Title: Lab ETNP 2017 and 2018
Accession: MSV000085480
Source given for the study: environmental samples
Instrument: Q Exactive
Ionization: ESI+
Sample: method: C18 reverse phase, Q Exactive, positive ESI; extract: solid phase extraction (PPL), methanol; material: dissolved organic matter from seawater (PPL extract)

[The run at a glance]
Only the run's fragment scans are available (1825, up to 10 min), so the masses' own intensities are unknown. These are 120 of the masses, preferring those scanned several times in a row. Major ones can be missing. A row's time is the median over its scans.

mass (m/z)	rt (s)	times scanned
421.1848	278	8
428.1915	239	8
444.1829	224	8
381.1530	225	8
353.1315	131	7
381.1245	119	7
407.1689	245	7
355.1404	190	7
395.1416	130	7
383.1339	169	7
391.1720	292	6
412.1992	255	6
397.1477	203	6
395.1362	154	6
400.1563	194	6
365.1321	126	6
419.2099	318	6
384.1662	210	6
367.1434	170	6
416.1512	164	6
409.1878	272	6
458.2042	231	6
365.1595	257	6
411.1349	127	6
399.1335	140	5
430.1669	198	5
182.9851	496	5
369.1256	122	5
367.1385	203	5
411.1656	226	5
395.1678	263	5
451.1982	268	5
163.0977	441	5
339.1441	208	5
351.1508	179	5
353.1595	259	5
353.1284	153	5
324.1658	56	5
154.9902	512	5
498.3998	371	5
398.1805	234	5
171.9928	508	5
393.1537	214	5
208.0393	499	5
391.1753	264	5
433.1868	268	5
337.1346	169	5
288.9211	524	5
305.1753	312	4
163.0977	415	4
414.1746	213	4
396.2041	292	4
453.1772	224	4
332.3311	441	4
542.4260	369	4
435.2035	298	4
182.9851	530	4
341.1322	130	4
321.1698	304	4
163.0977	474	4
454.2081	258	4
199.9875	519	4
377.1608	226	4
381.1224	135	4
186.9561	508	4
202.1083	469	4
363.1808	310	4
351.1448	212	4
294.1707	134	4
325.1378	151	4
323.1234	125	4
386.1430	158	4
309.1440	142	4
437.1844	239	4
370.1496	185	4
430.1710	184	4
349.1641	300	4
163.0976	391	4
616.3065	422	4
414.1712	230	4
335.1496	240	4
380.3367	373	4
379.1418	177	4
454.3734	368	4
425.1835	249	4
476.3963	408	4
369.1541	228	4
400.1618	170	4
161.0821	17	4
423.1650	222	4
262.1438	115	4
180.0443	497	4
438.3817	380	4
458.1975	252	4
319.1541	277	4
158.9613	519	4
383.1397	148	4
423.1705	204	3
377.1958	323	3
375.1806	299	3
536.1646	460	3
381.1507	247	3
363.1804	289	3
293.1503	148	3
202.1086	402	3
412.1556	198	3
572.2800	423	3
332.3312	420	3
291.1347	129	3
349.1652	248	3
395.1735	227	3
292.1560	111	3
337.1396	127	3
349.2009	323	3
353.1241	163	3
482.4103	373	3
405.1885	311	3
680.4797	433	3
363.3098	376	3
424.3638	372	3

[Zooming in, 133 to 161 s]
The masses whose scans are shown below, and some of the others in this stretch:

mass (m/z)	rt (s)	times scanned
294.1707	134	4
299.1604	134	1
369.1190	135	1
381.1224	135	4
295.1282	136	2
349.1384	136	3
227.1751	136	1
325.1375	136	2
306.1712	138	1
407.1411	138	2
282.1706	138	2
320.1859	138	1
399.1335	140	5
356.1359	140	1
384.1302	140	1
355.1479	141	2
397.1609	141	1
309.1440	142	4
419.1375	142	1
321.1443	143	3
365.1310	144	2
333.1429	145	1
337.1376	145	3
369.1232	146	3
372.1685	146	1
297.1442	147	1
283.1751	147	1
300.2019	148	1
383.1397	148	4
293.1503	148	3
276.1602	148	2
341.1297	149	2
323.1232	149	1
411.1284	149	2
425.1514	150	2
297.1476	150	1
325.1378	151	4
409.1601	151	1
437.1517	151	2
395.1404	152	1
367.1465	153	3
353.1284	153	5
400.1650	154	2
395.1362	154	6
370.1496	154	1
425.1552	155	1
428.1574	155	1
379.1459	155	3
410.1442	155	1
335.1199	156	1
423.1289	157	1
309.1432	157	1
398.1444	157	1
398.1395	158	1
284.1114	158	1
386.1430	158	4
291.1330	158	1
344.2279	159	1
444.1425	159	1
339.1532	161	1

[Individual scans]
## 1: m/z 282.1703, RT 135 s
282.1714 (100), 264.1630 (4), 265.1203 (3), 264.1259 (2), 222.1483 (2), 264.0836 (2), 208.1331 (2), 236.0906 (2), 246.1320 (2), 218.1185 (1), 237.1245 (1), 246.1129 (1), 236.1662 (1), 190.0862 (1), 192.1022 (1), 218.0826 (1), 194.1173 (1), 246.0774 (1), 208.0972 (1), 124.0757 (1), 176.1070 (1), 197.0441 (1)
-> Ion C15H24NO4+, likely [M+H]+ of C15H23NO4; structure open.

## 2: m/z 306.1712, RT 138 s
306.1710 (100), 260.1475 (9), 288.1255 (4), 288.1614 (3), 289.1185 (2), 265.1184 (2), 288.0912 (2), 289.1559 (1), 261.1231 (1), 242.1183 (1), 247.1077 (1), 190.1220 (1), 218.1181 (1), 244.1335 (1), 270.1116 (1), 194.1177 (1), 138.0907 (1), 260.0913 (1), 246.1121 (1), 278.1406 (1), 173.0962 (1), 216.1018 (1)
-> Ion formula probably C17H24NO4+. This scan alone may not settle the call.

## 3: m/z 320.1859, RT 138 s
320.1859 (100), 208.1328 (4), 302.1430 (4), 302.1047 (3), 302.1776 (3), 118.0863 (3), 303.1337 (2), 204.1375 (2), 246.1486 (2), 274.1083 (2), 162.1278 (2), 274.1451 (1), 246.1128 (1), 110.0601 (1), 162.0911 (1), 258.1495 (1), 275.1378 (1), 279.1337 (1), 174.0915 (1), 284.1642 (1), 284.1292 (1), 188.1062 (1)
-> Ion formula probably C18H26NO4+. (p = 0.79)

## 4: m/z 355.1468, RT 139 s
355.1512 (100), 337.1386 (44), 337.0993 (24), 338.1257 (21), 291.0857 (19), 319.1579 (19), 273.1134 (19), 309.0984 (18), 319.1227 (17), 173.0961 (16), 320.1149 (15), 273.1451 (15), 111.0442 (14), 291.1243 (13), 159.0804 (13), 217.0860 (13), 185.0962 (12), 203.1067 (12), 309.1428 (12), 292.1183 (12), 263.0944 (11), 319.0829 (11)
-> By mass alone: 111.0442 C6H7O2+.

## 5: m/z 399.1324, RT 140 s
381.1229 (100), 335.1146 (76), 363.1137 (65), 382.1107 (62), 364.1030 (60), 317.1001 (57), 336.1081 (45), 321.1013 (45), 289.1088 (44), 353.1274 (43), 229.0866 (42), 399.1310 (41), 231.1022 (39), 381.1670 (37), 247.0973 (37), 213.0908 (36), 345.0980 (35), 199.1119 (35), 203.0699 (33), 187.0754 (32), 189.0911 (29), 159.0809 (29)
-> Mass differences fit H2O to 381.1229, CH2O2 to 353.1274.

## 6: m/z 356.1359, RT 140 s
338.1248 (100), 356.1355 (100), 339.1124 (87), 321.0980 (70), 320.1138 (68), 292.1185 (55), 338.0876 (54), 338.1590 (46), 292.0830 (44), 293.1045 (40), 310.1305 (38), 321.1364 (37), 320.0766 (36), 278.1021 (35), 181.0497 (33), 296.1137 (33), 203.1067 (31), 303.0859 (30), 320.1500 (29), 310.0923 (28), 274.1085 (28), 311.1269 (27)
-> Ion formula probably C16H22NO8+. (p = 0.77)

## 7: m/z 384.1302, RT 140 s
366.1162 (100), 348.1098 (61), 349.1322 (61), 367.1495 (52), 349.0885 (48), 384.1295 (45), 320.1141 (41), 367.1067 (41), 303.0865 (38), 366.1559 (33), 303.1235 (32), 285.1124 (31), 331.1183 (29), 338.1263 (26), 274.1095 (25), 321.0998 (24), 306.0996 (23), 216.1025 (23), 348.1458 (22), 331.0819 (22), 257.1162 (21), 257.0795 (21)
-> Mass differences fit 2 H2O to 348.1098, CH2O2 + H2O to 320.1141.

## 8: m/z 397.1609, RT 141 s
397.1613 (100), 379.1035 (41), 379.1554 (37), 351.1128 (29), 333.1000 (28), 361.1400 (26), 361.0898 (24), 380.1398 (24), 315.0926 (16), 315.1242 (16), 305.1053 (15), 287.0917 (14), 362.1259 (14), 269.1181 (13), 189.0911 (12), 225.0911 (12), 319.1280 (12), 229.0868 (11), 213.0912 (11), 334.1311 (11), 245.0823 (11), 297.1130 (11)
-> Mass differences fit 2 H2O to 361.1400.

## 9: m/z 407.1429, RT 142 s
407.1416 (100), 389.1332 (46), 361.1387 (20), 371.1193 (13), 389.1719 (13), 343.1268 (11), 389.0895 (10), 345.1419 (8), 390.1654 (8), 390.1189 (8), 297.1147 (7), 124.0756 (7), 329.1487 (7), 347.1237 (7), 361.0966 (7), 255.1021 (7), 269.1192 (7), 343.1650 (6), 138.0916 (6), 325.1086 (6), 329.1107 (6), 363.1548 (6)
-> Ranked ion formulas (unconfirmed): C20H24FN2O4S+, score 0.73; C19H23N2O8+, score 0.26. The first would be C20H23FN2O4S as [M+H]+. Mass differences fit H2O to 389.1332, CH2O2 to 361.1387, CH2O2 + H2O to 343.1268. By mass alone: 138.0916 C8H12NO+, 124.0756 C7H10NO+.

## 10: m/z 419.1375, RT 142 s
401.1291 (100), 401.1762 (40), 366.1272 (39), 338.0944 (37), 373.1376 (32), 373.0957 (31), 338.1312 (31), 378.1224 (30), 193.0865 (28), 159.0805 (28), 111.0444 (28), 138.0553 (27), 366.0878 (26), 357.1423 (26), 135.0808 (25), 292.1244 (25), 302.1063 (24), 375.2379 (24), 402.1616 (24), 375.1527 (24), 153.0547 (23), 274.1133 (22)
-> Mass differences fit C2H6O to 373.0957. By mass alone: 153.0547 C8H9O3+, 138.0553 C7H8NO2+, 135.0808 C9H11O+, 111.0444 C6H7O2+.

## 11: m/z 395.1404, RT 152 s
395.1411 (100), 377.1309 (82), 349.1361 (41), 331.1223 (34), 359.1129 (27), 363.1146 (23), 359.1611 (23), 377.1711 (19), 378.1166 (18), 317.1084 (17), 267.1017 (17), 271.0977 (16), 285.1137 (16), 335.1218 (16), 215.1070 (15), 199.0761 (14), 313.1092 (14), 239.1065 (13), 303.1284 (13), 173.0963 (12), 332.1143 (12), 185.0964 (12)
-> Ranked ion formulas (unconfirmed): C22H20FN2O4+, score 0.56; C22H23N2O3S+, score 0.26. The first would be C22H19FN2O4 as [M+H]+. Mass differences fit H2O to 377.1309, CH4O to 363.1146, CH2O2 to 349.1361.

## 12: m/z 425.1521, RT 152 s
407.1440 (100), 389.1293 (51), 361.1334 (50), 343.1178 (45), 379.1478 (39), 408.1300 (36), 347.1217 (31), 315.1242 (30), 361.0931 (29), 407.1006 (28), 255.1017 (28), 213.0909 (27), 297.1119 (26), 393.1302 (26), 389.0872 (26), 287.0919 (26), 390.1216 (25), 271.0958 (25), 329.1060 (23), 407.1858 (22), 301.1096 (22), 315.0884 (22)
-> Likely metal adduct ion. (p = 0.57)

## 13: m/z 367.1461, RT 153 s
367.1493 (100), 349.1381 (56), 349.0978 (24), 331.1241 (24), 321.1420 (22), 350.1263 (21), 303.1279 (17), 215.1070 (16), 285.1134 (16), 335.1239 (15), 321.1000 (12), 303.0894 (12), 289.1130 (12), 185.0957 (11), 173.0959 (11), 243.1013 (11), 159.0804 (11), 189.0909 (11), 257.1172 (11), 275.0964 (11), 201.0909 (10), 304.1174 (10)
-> Likely metal adduct ion. (p = 0.57)

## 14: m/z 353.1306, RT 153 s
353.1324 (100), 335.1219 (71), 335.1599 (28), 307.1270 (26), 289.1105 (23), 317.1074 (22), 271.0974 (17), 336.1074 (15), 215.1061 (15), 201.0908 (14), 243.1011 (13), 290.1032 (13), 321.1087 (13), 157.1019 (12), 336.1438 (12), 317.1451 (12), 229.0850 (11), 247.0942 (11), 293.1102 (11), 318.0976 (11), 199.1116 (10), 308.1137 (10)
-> Likely metal adduct ion. (p = 0.63)

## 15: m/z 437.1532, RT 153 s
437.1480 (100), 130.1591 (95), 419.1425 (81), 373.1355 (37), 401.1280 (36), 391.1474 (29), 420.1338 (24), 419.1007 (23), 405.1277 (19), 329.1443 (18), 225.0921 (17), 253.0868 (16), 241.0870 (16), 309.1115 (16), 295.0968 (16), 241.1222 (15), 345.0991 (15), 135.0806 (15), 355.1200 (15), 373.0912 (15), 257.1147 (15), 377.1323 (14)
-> Mass differences fit H2O to 419.1425, CH4O to 405.1277, CH2O2 to 391.1474, C2H4O2 to 377.1323. By mass alone: 135.0806 C9H11O+, 130.1591 C8H20N+.

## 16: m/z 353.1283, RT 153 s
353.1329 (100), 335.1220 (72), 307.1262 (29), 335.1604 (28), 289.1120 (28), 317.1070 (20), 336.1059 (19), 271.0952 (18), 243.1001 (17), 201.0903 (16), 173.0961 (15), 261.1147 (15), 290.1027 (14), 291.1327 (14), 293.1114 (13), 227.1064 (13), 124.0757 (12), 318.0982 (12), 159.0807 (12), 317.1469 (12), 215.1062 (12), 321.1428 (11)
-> Probably not a sample metabolite as such: calcium adduct ion, CaC16H26N2O2Cl+. (p = 0.71)

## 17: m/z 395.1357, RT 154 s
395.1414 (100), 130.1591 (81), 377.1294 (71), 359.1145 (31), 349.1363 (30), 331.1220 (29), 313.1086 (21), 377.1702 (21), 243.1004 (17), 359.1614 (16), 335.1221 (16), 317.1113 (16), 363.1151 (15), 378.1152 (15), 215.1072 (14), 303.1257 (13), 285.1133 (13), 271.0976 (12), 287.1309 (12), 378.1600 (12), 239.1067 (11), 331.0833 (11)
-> Mass differences fit 2 H2O to 359.1145. By mass alone: 130.1591 C8H20N+.

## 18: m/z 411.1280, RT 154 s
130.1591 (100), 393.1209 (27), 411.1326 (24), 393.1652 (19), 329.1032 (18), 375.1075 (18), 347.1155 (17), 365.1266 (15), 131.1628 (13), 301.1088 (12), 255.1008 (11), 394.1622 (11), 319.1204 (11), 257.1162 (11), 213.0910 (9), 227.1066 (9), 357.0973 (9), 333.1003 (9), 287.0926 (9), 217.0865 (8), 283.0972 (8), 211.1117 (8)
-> The ion is C19H23O10+. This scan alone may not settle the call.

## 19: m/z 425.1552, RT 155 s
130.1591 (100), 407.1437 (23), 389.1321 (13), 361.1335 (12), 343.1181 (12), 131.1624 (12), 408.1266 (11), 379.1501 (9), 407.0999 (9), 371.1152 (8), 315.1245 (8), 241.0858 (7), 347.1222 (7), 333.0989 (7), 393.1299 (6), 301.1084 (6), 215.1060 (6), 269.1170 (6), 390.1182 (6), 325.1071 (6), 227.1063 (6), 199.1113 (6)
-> Mass differences fit H2O to 407.1437. By mass alone: 130.1591 C8H20N+.

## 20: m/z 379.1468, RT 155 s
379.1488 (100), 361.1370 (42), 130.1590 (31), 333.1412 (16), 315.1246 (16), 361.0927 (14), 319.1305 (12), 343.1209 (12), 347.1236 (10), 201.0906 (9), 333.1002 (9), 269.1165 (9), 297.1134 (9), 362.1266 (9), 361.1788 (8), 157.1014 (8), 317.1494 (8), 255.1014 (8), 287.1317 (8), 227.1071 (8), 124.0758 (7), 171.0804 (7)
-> Mass differences fit H2O to 361.1370, CH2O2 to 333.1412. By mass alone: 157.1014 C12H13+, 130.1590 C8H20N+, 124.0758 C7H10NO+.

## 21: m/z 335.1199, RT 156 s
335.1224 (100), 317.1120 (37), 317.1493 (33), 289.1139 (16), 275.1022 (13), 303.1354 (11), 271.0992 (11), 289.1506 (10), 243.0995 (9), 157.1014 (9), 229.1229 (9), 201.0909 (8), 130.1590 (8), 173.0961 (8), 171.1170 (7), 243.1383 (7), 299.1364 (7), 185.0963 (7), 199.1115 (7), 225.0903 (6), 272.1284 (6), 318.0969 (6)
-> Probably not a sample metabolite as such: calcium adduct ion, CaC16H24N2OCl+. (p = 0.52)

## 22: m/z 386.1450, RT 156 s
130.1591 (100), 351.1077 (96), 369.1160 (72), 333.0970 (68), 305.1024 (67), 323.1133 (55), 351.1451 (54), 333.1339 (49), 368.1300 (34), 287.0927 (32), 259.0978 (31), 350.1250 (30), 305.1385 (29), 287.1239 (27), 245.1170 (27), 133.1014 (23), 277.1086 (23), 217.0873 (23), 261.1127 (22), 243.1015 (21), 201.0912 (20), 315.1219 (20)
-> The ion is C17H24NO9+. (p = 1.00)

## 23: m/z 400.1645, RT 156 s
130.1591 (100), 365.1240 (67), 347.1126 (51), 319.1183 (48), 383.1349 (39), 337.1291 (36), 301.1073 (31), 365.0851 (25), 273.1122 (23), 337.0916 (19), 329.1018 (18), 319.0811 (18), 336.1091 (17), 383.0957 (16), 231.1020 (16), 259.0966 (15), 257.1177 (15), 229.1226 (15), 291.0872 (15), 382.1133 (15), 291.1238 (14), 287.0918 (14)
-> By mass alone: 130.1591 C8H20N+.

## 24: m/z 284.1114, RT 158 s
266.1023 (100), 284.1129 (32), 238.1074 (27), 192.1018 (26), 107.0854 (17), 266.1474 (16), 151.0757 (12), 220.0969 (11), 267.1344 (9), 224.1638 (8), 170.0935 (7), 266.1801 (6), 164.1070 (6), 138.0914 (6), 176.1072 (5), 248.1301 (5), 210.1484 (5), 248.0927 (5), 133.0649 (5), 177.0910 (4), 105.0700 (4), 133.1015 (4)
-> Ion formula probably C13H18NO6+. (p = 0.80)

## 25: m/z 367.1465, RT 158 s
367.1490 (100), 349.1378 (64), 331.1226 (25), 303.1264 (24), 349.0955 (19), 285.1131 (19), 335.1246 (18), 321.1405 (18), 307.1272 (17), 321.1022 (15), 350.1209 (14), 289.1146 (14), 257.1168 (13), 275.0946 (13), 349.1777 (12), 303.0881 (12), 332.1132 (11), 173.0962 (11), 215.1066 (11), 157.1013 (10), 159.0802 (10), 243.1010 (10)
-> Likely metal adduct ion. (p = 0.57)

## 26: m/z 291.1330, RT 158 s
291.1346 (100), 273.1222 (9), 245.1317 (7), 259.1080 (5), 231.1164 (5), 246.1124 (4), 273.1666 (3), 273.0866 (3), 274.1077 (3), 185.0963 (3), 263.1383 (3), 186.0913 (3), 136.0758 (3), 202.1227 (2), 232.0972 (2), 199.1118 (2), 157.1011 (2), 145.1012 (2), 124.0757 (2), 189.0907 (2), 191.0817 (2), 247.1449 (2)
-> The ion is C15H19N2O4+. (p = 0.99)

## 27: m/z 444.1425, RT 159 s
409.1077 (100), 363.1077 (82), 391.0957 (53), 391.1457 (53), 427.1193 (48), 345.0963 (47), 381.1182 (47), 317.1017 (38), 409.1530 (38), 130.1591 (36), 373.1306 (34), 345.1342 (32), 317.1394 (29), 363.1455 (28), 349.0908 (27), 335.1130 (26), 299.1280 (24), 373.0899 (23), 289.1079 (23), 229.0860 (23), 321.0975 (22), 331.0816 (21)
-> Likely metal adduct ion. (p = 0.67)

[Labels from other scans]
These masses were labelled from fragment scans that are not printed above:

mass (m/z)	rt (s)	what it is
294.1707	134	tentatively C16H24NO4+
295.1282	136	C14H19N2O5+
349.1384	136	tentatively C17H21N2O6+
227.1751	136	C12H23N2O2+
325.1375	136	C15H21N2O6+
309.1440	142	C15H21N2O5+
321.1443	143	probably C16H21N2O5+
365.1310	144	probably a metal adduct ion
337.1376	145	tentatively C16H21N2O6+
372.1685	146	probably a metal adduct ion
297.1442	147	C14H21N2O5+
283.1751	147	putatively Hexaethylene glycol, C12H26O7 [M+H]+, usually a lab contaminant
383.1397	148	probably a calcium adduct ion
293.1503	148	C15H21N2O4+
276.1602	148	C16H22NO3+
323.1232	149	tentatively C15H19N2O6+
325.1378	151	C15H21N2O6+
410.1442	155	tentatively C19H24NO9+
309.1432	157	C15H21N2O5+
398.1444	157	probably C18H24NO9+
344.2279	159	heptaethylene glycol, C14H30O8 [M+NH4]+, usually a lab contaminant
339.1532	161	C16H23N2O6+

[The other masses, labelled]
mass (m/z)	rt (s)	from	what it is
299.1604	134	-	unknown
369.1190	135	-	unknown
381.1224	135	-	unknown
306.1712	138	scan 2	tentatively C17H24NO4+
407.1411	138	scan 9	unknown
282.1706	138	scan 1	probably C15H23NO4 [M+H]+
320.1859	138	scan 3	tentatively C18H26NO4+
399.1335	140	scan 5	unknown
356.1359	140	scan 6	tentatively C16H22NO8+
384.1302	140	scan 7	unknown
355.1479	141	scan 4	unknown
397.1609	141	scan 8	unknown
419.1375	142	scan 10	unknown
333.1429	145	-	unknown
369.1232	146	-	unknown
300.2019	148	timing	probably [M+NH4]+ of the molecule that gives 283.1751 (putatively Hexaethylene glycol), usually a lab contaminant
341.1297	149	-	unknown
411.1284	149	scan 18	probably C19H23O10+
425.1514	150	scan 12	probably a metal adduct ion
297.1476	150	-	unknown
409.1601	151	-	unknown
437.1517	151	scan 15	unknown
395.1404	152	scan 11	unknown
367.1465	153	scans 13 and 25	probably a metal adduct ion
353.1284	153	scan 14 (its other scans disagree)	probably a metal adduct ion
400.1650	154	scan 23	unknown
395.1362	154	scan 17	unknown
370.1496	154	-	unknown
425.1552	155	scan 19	unknown
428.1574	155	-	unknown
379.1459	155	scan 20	unknown
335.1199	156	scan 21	probably a calcium adduct ion
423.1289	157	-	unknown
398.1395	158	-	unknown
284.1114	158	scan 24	tentatively C13H18NO6+
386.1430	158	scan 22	C17H24NO9+
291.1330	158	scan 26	C15H19N2O4+
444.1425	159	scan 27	probably a metal adduct ion

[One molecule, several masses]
- At 147 s, 2 masses probably come from one molecule, putatively Hexaethylene glycol (C12H26O7), usually a lab contaminant: 283.1751 [M+H]+ and 300.2019 [M+NH4]+.